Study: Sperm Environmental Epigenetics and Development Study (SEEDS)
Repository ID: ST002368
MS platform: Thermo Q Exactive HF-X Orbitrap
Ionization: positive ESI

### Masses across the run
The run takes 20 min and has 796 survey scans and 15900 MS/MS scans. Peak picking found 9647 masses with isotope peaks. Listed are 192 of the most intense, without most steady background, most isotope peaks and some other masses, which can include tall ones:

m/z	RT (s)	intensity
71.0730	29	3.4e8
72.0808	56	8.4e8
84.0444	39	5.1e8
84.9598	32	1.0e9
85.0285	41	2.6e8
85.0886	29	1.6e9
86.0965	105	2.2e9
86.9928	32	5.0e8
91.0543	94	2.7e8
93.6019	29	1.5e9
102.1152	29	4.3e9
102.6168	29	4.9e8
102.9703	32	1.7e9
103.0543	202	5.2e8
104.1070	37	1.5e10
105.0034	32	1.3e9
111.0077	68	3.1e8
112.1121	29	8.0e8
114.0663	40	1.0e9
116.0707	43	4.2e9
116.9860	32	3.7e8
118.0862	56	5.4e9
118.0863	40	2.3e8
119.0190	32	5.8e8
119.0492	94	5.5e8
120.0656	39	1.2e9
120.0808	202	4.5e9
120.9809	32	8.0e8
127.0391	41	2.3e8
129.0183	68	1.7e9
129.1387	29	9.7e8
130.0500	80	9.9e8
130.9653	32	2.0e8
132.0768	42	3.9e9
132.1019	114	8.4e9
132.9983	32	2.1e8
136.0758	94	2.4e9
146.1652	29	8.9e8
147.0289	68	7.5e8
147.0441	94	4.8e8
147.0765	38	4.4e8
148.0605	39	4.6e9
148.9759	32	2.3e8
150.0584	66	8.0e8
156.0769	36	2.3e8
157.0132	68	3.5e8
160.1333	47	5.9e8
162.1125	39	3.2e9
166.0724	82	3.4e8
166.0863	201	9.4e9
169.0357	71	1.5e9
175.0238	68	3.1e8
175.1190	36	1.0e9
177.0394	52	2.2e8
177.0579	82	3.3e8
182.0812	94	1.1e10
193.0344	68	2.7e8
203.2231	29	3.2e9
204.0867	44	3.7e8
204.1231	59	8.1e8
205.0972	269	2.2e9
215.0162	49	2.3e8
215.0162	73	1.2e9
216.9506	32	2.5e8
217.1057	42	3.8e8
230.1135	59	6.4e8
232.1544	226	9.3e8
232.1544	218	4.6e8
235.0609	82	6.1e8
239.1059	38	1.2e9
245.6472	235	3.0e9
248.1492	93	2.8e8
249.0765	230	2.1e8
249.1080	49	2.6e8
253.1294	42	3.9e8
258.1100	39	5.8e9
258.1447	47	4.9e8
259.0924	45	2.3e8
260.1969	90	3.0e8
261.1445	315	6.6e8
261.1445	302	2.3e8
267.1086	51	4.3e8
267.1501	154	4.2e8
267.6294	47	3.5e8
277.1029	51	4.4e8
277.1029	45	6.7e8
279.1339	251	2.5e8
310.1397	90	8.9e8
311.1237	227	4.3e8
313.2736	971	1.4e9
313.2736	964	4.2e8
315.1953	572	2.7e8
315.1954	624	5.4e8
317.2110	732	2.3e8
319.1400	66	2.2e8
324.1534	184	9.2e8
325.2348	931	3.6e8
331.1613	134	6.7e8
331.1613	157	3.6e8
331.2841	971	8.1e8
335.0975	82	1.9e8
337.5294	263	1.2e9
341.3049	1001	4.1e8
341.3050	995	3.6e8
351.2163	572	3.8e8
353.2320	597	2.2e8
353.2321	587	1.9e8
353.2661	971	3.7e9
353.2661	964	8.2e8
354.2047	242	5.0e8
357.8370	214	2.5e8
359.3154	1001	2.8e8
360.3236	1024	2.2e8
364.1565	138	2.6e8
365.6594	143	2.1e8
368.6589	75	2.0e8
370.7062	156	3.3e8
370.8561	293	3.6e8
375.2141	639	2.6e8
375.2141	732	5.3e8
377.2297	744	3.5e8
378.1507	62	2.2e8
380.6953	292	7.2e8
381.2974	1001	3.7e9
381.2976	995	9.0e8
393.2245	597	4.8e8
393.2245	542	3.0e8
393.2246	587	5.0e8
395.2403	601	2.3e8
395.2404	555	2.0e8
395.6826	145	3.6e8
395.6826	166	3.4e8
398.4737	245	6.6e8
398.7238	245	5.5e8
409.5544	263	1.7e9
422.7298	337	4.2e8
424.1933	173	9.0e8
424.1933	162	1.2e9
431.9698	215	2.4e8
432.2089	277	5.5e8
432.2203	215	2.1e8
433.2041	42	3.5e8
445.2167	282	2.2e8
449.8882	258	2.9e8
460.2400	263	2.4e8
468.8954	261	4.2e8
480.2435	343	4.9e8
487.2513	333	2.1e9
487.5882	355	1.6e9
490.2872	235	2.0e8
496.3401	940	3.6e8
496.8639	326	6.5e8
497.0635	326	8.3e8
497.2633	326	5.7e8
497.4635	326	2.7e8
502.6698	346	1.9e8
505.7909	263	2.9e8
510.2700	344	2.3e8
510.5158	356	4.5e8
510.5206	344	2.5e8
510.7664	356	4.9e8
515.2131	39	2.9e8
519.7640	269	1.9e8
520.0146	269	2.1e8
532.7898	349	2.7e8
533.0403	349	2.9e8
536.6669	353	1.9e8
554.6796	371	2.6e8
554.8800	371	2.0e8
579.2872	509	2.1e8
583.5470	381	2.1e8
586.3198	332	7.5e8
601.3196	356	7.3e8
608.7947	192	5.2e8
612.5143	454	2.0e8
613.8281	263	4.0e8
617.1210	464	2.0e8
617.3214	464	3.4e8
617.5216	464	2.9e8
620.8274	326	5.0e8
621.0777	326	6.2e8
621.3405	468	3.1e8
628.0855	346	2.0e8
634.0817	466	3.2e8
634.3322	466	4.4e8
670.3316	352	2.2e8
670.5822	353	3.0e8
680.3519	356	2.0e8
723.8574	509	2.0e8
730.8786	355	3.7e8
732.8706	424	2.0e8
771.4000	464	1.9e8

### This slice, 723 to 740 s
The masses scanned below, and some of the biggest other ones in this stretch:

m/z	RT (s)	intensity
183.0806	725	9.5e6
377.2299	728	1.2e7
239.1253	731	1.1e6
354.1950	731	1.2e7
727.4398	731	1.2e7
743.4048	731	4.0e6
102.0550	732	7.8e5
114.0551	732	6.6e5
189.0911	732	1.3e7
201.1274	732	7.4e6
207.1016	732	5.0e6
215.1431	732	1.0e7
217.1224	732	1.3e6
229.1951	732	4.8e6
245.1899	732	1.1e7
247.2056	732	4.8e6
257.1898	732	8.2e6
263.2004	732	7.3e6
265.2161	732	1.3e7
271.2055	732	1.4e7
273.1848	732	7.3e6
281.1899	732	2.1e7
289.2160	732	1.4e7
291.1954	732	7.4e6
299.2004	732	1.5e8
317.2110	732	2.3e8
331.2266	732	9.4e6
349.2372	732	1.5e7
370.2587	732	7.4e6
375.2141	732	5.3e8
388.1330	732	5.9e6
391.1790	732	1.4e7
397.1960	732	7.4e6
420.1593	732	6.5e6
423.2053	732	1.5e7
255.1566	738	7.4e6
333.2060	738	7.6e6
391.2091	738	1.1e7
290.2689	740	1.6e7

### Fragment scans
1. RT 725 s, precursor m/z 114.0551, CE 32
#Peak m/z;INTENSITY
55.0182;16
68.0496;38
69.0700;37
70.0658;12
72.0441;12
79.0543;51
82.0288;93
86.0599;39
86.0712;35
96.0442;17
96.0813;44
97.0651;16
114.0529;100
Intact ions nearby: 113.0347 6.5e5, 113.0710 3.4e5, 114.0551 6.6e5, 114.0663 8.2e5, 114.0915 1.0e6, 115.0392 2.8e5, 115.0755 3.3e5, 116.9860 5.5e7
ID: Ion C5H8NO2+, likely [M+H]+ of C5H7NO2; structure open. (p = 0.97).
Peak formulas, by exact mass: 55.0182 = C3H3O+; 68.0496 = C4H6N+; 70.0658 = C4H8N+; 72.0441 = C3H6NO+; 82.0288 = C4H4NO+; 86.0599 = C4H8NO+; 96.0442 = C5H6NO+
Structure candidates for C5H7NO2 [M+H]+, most likely first: N-Methylsuccinimide, CN1C(=O)CCC1=O, p=12%; none of these, p=88%

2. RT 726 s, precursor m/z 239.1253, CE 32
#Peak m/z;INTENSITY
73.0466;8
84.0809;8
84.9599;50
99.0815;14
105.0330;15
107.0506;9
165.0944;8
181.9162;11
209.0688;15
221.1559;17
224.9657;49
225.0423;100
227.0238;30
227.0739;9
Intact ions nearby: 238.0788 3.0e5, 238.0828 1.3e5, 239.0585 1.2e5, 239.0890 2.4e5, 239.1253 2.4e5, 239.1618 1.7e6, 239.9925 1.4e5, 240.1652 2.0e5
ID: Reads as siloxane background ion. (p = 0.95) The spectrum may be mixed.

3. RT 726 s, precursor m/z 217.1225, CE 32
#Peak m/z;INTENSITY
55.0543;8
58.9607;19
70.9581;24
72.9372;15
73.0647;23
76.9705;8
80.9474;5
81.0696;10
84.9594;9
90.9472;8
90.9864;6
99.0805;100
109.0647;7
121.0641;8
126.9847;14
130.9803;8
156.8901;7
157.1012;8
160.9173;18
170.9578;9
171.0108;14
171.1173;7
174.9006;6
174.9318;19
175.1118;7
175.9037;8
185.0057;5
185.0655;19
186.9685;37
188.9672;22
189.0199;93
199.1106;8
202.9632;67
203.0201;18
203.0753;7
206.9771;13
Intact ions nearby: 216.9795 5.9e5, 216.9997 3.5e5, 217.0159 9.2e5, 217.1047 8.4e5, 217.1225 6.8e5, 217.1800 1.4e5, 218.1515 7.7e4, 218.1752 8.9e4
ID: Tentative composition C14H17O2+. The spectrum may be mixed.

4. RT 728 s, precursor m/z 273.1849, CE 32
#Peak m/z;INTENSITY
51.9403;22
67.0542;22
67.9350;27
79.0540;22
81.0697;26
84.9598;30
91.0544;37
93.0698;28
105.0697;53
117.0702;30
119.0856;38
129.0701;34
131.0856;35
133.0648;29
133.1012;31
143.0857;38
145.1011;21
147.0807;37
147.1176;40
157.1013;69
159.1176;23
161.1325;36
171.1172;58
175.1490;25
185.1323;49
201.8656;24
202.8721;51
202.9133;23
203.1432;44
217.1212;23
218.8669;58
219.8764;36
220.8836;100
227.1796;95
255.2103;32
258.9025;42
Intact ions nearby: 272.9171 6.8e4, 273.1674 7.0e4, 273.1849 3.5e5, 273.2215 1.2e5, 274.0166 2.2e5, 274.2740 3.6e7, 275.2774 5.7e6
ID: Ion formula C18H25O2+; adduct and structure open. (p = 0.97) The spectrum may be mixed.
Peak formulas, by exact mass: 67.0542 = C5H7+; 79.0540 = C6H7+; 81.0697 = C6H9+; 91.0544 = C7H7+; 93.0698 = C7H9+; 105.0697 = C8H9+; 117.0702 = C9H9+; 119.0856 = C9H11+; 129.0701 = C10H9+; 131.0856 = C10H11+; 133.0648 = C9H9O+; 133.1012 = C10H13+; 143.0857 = C11H11+; 145.1011 = C11H13+; 147.0807 = C10H11O+; 147.1176 = C11H15+; 157.1013 = C12H13+; 159.1176 = C12H15+; 161.1325 = C12H17+; 171.1172 = C13H15+; 175.1490 = C13H19+; 185.1323 = C14H17+; 203.1432 = C14H19O+; 227.1796 = C17H23+

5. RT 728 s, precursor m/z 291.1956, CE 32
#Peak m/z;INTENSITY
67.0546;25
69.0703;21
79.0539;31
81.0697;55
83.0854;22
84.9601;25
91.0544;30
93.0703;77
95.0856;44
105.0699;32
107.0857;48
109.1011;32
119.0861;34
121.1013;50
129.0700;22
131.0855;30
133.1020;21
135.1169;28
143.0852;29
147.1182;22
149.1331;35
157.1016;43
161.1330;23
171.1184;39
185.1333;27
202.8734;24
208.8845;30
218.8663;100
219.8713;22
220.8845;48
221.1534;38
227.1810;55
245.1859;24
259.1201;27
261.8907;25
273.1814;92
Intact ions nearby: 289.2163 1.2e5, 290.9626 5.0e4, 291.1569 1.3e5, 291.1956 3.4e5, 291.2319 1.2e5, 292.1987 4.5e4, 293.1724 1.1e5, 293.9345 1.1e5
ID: Ion formula C18H27O3+; adduct and structure open. (p = 0.96).
Peak formulas, by exact mass: 67.0546 = C5H7+; 69.0703 = C5H9+; 79.0539 = C6H7+; 81.0697 = C6H9+; 83.0854 = C6H11+; 91.0544 = C7H7+; 93.0703 = C7H9+; 95.0856 = C7H11+; 105.0699 = C8H9+; 107.0857 = C8H11+; 109.1011 = C8H13+; 119.0861 = C9H11+; 121.1013 = C9H13+; 129.0700 = C10H9+; 131.0855 = C10H11+; 133.1020 = C10H13+; 135.1169 = C10H15+; 143.0852 = C11H11+; 149.1331 = C11H17+; 157.1016 = C12H13+; 161.1330 = C12H17+; 185.1333 = C14H17+; 221.1534 = C14H21O2+

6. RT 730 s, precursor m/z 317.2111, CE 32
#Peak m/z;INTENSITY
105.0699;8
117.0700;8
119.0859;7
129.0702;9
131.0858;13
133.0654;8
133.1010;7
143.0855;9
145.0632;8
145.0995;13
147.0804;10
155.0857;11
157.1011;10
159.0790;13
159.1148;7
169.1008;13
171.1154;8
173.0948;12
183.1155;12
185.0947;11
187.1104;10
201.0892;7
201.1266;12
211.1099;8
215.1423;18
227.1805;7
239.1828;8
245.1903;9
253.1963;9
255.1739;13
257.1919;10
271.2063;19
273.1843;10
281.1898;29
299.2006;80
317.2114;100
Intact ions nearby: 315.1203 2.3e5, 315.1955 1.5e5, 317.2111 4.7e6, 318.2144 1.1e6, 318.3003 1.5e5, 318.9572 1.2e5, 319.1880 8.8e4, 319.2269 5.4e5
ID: Ion formula C20H29O3+; adduct and structure open. Possibly formed in the source. (p = 1.00).
Peak formulas, by exact mass: 105.0699 = C8H9+; 117.0700 = C9H9+; 119.0859 = C9H11+; 129.0702 = C10H9+; 131.0858 = C10H11+; 133.0654 = C9H9O+; 133.1010 = C10H13+; 143.0855 = C11H11+; 147.0804 = C10H11O+; 155.0857 = C12H11+; 157.1011 = C12H13+; 169.1008 = C13H13+; 201.1266 = C14H17O+; 215.1423 = C15H19O+; 227.1805 = C17H23+; 245.1903 = C17H25O+; 253.1963 = C19H25+; 255.1739 = C18H23O+; 271.2063 = C19H27O+; 273.1843 = C18H25O2+; 281.1898 = C20H25O+; 299.2006 = C20H27O2+; 317.2114 = C20H29O3+ precursor

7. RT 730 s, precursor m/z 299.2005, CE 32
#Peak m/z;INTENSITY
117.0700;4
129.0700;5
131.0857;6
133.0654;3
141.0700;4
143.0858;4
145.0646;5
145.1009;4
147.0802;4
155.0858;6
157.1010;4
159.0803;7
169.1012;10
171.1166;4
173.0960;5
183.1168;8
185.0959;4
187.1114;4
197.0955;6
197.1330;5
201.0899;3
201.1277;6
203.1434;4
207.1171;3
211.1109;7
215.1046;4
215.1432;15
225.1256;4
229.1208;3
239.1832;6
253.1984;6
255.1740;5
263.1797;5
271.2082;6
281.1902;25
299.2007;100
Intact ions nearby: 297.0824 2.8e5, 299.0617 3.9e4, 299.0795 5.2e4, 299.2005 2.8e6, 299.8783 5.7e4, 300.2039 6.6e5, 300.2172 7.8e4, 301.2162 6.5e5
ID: Elutes with scan 6, which has this ion among its fragments, so it may be a piece broken off in the ion source. Without that clue: Ion formula C20H27O2+; adduct and structure open. Possibly formed in the source. (p = 1.00).
Peak formulas, by exact mass: 117.0700 = C9H9+; 129.0700 = C10H9+; 131.0857 = C10H11+; 133.0654 = C9H9O+; 141.0700 = C11H9+; 143.0858 = C11H11+; 145.0646 = C10H9O+; 145.1009 = C11H13+; 147.0802 = C10H11O+; 155.0858 = C12H11+; 157.1010 = C12H13+; 159.0803 = C11H11O+; 169.1012 = C13H13+; 171.1166 = C13H15+; 173.0960 = C12H13O+; 183.1168 = C14H15+; 185.0959 = C13H13O+; 187.1114 = C13H15O+; 197.0955 = C14H13O+; 197.1330 = C15H17+; 201.1277 = C14H17O+; 203.1434 = C14H19O+; 215.1432 = C15H19O+; 255.1740 = C18H23O+; 263.1797 = C20H23+; 281.1902 = C20H25O+; 299.2007 = C20H27O2+ precursor

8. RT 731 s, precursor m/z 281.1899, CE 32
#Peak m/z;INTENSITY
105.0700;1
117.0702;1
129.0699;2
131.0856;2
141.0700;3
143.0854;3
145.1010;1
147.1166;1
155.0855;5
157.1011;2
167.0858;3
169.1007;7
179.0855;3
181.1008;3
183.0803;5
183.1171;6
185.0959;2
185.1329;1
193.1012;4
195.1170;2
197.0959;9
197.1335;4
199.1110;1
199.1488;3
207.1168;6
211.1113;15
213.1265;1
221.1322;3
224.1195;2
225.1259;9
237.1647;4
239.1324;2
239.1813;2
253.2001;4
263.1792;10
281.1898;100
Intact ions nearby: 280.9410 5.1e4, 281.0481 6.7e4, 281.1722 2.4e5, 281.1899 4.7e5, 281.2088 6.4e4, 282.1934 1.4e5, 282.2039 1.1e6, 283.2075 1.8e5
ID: Elutes with scan 6, whose fragments include this mass, so it may be a piece formed before the scan. From this scan alone: Tentatively 15-deoxy-PGJ2, CCCCCC=CC=C1C(=O)C=CC1CC=CCCCC(=O)O or a related isomer (C20H28O3, [M+H-2H2O]+). (p = 0.52).
Peak formulas, by exact mass: 105.0700 = C8H9+; 117.0702 = C9H9+; 129.0699 = C10H9+; 131.0856 = C10H11+; 141.0700 = C11H9+; 143.0854 = C11H11+; 145.1010 = C11H13+; 147.1166 = C11H15+; 155.0855 = C12H11+; 157.1011 = C12H13+; 167.0858 = C13H11+; 169.1007 = C13H13+; 179.0855 = C14H11+; 181.1008 = C14H13+; 183.0803 = C13H11O+; 183.1171 = C14H15+; 185.0959 = C13H13O+; 185.1329 = C14H17+; 193.1012 = C15H13+; 195.1170 = C15H15+; 197.0959 = C14H13O+; 197.1335 = C15H17+; 199.1110 = C14H15O+; 199.1488 = C15H19+; 207.1168 = C16H15+; 211.1113 = C15H15O+; 221.1322 = C17H17+; 224.1195 = C16H16O+•; 237.1647 = C18H21+; 263.1792 = C20H23+; 281.1898 = C20H25O+ precursor
Structure candidates for C20H28O3 [M+H-2H2O]+, most likely first: 15-deoxy-PGJ2, CCCCCC=CC=C1C(=O)C=CC1CC=CCCCC(=O)O, p=21%; none of these, p=79%

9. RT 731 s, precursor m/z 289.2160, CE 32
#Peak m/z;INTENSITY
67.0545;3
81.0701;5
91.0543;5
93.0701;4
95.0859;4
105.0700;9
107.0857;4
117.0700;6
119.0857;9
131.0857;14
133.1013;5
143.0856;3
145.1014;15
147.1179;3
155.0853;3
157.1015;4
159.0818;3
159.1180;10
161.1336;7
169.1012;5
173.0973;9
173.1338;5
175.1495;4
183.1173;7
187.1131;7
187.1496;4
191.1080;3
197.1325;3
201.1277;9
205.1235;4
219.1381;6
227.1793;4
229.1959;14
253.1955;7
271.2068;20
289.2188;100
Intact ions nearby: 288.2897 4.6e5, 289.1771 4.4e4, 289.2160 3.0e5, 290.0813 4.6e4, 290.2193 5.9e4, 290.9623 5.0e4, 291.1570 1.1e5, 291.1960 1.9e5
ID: Precursor loses H2O to 271.2068, 2 H2O to 253.1955, C2H4O2 to 229.1959. Formula candidates: C19H29O2+ 0.93. Assuming C19H29O2+: assigned ions: 271.2068 C19H27O+, 253.1955 C19H25+, 229.1959 C17H25+, 227.1793 C17H23+, 219.1381 C14H19O2+, 201.1277 C14H17O+, 161.1336 C12H17+, 157.1015 C12H13+, 155.0853 C12H11+, 147.1179 C11H15+, 145.1014 C11H13+, 143.0856 C11H11+, 133.1013 C10H13+, 131.0857 C10H11+, 119.0857 C9H11+, 117.0700 C9H9+, 107.0857 C8H11+, 105.0700 C8H9+, 95.0859 C7H11+, 93.0701 C7H9+, 91.0543 C7H7+, 81.0701 C6H9+, 67.0545 C5H7+.

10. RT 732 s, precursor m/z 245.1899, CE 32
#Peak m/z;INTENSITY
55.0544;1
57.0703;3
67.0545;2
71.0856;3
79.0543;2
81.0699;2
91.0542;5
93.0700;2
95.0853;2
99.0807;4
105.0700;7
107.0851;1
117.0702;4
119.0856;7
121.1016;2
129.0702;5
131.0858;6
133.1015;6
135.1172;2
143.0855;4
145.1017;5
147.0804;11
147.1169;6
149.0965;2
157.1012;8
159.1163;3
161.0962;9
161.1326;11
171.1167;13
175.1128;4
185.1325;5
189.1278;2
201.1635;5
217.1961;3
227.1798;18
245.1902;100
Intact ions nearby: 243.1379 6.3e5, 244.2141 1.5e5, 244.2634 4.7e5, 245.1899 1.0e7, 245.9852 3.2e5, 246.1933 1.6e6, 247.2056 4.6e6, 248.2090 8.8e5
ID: Elutes with scan 6, whose fragments include this mass, so it may be a piece broken off in the ion source. Without that clue: Ion formula C17H25O+; adduct and structure open. (p = 1.00).
Peak formulas, by exact mass: 55.0544 = C4H7+; 57.0703 = C4H9+; 67.0545 = C5H7+; 71.0856 = C5H11+; 79.0543 = C6H7+; 81.0699 = C6H9+; 91.0542 = C7H7+; 93.0700 = C7H9+; 95.0853 = C7H11+; 99.0807 = C6H11O+; 105.0700 = C8H9+; 107.0851 = C8H11+; 117.0702 = C9H9+; 119.0856 = C9H11+; 121.1016 = C9H13+; 129.0702 = C10H9+; 131.0858 = C10H11+; 133.1015 = C10H13+; 135.1172 = C10H15+; 143.0855 = C11H11+; 145.1017 = C11H13+; 147.0804 = C10H11O+; 147.1169 = C11H15+; 149.0965 = C10H13O+; 157.1012 = C12H13+; 159.1163 = C12H15+; 161.0962 = C11H13O+; 161.1326 = C12H17+; 171.1167 = C13H15+; 175.1128 = C12H15O+; 185.1325 = C14H17+; 189.1278 = C13H17O+; 201.1635 = C15H21+; 217.1961 = C16H25+; 227.1798 = C17H23+; 245.1902 = C17H25O+ precursor

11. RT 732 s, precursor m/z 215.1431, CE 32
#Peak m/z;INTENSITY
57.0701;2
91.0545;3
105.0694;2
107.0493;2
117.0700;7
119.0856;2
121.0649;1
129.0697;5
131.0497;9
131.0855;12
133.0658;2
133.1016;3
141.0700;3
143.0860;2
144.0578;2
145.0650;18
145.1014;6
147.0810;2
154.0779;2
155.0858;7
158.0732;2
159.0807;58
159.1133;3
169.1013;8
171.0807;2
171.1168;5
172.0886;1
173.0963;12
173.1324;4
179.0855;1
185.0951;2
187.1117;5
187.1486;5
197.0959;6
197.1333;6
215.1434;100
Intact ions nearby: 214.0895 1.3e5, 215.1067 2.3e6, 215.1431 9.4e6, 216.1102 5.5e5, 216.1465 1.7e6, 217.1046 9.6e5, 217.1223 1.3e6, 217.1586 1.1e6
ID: Elutes with scan 6, which has this ion among its fragments, so it may be a piece broken off in the ion source. Without that clue: Ion formula C15H19O+; adduct and structure open. (p = 1.00).
Peak formulas, by exact mass: 91.0545 = C7H7+; 117.0700 = C9H9+; 129.0697 = C10H9+; 131.0497 = C9H7O+; 131.0855 = C10H11+; 133.1016 = C10H13+; 141.0700 = C11H9+; 143.0860 = C11H11+; 145.0650 = C10H9O+; 145.1014 = C11H13+; 155.0858 = C12H11+; 159.0807 = C11H11O+; 169.1013 = C13H13+; 171.0807 = C12H11O+; 171.1168 = C13H15+; 173.0963 = C12H13O+; 173.1324 = C13H17+; 187.1117 = C13H15O+; 187.1486 = C14H19+; 197.1333 = C15H17+; 215.1434 = C15H19O+ precursor

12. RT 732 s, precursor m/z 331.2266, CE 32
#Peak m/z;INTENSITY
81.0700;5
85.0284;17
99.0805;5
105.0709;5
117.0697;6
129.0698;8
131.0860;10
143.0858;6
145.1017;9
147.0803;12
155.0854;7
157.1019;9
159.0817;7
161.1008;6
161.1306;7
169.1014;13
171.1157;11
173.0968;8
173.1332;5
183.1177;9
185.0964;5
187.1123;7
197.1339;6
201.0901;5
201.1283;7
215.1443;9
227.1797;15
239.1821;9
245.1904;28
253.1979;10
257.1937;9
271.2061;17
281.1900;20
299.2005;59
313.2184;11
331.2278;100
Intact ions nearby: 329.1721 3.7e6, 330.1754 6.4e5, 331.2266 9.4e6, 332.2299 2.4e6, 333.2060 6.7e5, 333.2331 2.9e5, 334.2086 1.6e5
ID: Ion formula C21H31O3+; adduct and structure open. (p = 1.00).
Peak formulas, by exact mass: 81.0700 = C6H9+; 85.0284 = C4H5O2+; 99.0805 = C6H11O+; 105.0709 = C8H9+; 117.0697 = C9H9+; 129.0698 = C10H9+; 131.0860 = C10H11+; 143.0858 = C11H11+; 145.1017 = C11H13+; 147.0803 = C10H11O+; 155.0854 = C12H11+; 157.1019 = C12H13+; 169.1014 = C13H13+; 173.0968 = C12H13O+; 173.1332 = C13H17+; 183.1177 = C14H15+; 185.0964 = C13H13O+; 187.1123 = C13H15O+; 201.1283 = C14H17O+; 227.1797 = C17H23+; 245.1904 = C17H25O+; 271.2061 = C19H27O+; 281.1900 = C20H25O+; 299.2005 = C20H27O2+; 331.2278 = C21H31O3+ precursor

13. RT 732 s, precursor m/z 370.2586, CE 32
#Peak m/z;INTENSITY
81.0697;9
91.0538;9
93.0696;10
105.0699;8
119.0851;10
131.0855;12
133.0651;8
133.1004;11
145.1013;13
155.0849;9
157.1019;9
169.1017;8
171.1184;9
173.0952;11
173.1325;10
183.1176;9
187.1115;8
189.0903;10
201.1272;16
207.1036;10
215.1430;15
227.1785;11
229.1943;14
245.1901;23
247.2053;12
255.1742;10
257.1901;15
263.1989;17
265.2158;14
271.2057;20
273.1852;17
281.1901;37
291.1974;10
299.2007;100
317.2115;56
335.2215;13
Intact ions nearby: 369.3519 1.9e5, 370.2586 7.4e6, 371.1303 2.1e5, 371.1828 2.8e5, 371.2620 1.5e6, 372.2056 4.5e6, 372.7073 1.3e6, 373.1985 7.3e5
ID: Likely Prostaglandin E2, CCCCCC(O)C=CC1C(O)CC(=O)C1CC=CCCCC(=O)O or a close isomer (C20H32O5, [M+NH4]+). (p = 0.83).
Peak formulas, by exact mass: 81.0697 = C6H9+; 91.0538 = C7H7+; 93.0696 = C7H9+; 105.0699 = C8H9+; 119.0851 = C9H11+; 131.0855 = C10H11+; 133.0651 = C9H9O+; 133.1004 = C10H13+; 145.1013 = C11H13+; 155.0849 = C12H11+; 157.1019 = C12H13+; 169.1017 = C13H13+; 173.1325 = C13H17+; 183.1176 = C14H15+; 187.1115 = C13H15O+; 189.0903 = C12H13O2+; 201.1272 = C14H17O+; 245.1901 = C17H25O+; 247.2053 = C17H27O+; 255.1742 = C18H23O+; 257.1901 = C18H25O+; 265.2158 = C17H29O2+; 271.2057 = C19H27O+; 273.1852 = C18H25O2+; 281.1901 = C20H25O+; 299.2007 = C20H27O2+; 317.2115 = C20H29O3+; 335.2215 = C20H31O4+
Structure candidates for C20H32O5 [M+NH4]+, most likely first: Prostaglandin E2, CCCCCC(O)C=CC1C(O)CC(=O)C1CC=CCCCC(=O)O, p=48%; CCCCCC=CCC1C(=O)CC(O)C1C=CC(O)CCCC(=O)O, p=9%; none of these, p=43%

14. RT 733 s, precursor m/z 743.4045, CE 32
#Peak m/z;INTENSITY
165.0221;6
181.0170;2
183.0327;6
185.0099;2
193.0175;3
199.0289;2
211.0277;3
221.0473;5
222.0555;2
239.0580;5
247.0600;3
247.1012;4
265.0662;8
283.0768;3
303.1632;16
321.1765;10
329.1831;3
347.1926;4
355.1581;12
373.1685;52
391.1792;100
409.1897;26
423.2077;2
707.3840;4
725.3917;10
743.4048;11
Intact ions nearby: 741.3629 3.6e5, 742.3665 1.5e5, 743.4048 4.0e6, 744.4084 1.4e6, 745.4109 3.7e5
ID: Formula C40H51FN8O5 ([M+H]+), rings plus double bonds: 19. No structure assigned.
Peak formulas, by exact mass: 221.0473 = C9H6FN4O2+; 239.0580 = C9H8FN4O3+; 265.0662 = C17H10FO2+; 321.1765 = C21H22FN2+; 347.1926 = C23H24FN2+; 707.3840 = C40H48FN8O3+; 725.3917 = C40H50FN8O4+; 743.4048 = C40H52FN8O5+ precursor

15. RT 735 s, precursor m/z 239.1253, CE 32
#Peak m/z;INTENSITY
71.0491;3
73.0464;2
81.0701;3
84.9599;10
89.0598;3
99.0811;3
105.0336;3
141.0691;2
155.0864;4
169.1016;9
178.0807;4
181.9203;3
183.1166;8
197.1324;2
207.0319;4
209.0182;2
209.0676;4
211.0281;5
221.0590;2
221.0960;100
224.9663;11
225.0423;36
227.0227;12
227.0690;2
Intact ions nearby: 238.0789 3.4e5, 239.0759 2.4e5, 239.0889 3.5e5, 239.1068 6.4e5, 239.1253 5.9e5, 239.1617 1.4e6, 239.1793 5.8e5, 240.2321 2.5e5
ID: Reads as siloxane background ion. A better scan would help confirm this. (p = 0.93) The spectrum may be mixed.

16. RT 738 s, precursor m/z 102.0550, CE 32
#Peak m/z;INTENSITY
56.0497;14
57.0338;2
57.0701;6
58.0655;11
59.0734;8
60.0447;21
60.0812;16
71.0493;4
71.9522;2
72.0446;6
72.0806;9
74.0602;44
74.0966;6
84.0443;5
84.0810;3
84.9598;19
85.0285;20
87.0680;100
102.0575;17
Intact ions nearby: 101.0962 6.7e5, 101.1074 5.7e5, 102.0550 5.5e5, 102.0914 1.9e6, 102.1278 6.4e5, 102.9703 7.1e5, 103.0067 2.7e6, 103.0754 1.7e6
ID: Ion C4H8NO2+, likely [M+H]+ of C4H7NO2; structure open. The spectrum may be mixed.

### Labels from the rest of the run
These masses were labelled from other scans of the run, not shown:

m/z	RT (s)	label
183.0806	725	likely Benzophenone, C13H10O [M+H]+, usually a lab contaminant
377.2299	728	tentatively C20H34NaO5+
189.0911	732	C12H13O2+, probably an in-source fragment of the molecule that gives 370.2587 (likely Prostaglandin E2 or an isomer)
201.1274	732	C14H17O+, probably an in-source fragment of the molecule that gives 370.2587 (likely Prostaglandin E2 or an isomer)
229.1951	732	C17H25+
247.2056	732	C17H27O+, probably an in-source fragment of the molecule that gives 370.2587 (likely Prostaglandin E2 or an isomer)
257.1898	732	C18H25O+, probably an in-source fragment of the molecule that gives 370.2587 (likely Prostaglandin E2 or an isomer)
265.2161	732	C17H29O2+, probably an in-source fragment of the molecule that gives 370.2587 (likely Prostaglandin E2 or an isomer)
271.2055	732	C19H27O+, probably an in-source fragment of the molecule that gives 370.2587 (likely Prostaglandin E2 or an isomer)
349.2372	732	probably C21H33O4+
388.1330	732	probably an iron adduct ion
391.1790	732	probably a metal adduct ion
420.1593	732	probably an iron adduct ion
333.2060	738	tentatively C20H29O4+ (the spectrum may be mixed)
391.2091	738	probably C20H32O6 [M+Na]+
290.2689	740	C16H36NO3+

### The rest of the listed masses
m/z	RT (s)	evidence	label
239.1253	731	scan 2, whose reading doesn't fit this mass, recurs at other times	unknown (perhaps background, or a peak's tail)
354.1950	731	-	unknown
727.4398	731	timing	probably [2M+Na]+ of the molecule that gives 370.2587 (likely Prostaglandin E2 or an isomer)
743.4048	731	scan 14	probably C40H51FN8O5 [M+H]+
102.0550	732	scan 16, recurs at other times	probably C4H7NO2 [M+H]+ (the spectrum may be mixed) (perhaps background, or a peak's tail)
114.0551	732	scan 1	probably C5H7NO2 [M+H]+
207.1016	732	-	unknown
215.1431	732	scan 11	C15H19O+
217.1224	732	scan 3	tentatively C14H17O2+ (the spectrum may be mixed)
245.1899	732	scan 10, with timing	C17H25O+, probably an in-source fragment of the molecule that gives 370.2587 (likely Prostaglandin E2 or an isomer)
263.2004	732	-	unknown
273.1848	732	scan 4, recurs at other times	C18H25O2+ (the spectrum may be mixed) (perhaps background, or a peak's tail)
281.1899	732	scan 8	tentatively 15-deoxy-PGJ2 or an isomer, C20H28O3 [M+H-2H2O]+
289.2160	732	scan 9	unknown
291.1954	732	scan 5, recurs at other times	C18H27O3+ (perhaps background, or a peak's tail)
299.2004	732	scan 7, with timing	probably [M+H-H2O]+ of the molecule that gives 281.1899 (tentatively 15-deoxy-PGJ2 or an isomer)
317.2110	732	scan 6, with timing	probably [M+H-2H2O]+ of the molecule that gives 370.2587 (likely Prostaglandin E2 or an isomer)
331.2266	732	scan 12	C21H31O3+
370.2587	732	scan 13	likely Prostaglandin E2 or an isomer, C20H32O5 [M+NH4]+
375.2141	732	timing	probably [M+Na]+ of the molecule that gives 370.2587 (likely Prostaglandin E2 or an isomer)
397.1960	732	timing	probably [M+2Na-H]+ of the molecule that gives 370.2587 (likely Prostaglandin E2 or an isomer)
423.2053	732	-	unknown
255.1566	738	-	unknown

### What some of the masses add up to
- At 732 s, 12 masses probably come from one molecule, likely Prostaglandin E2 or an isomer (C20H32O5): 370.2587 [M+NH4]+, 375.2141 [M+Na]+, 317.2110 [M+H-2H2O]+, 397.1960 [M+2Na-H]+, 727.4398 [2M+Na]+, 189.0911 fragment, 201.1274 fragment, 245.1899 fragment, 247.2056 fragment, 257.1898 fragment, 265.2161 fragment and 271.2055 fragment.
- At 732 s, 2 masses probably come from one molecule, tentatively 15-deoxy-PGJ2 or an isomer (C20H28O3): 281.1899 [M+H-2H2O]+ and 299.2004 [M+H-H2O]+.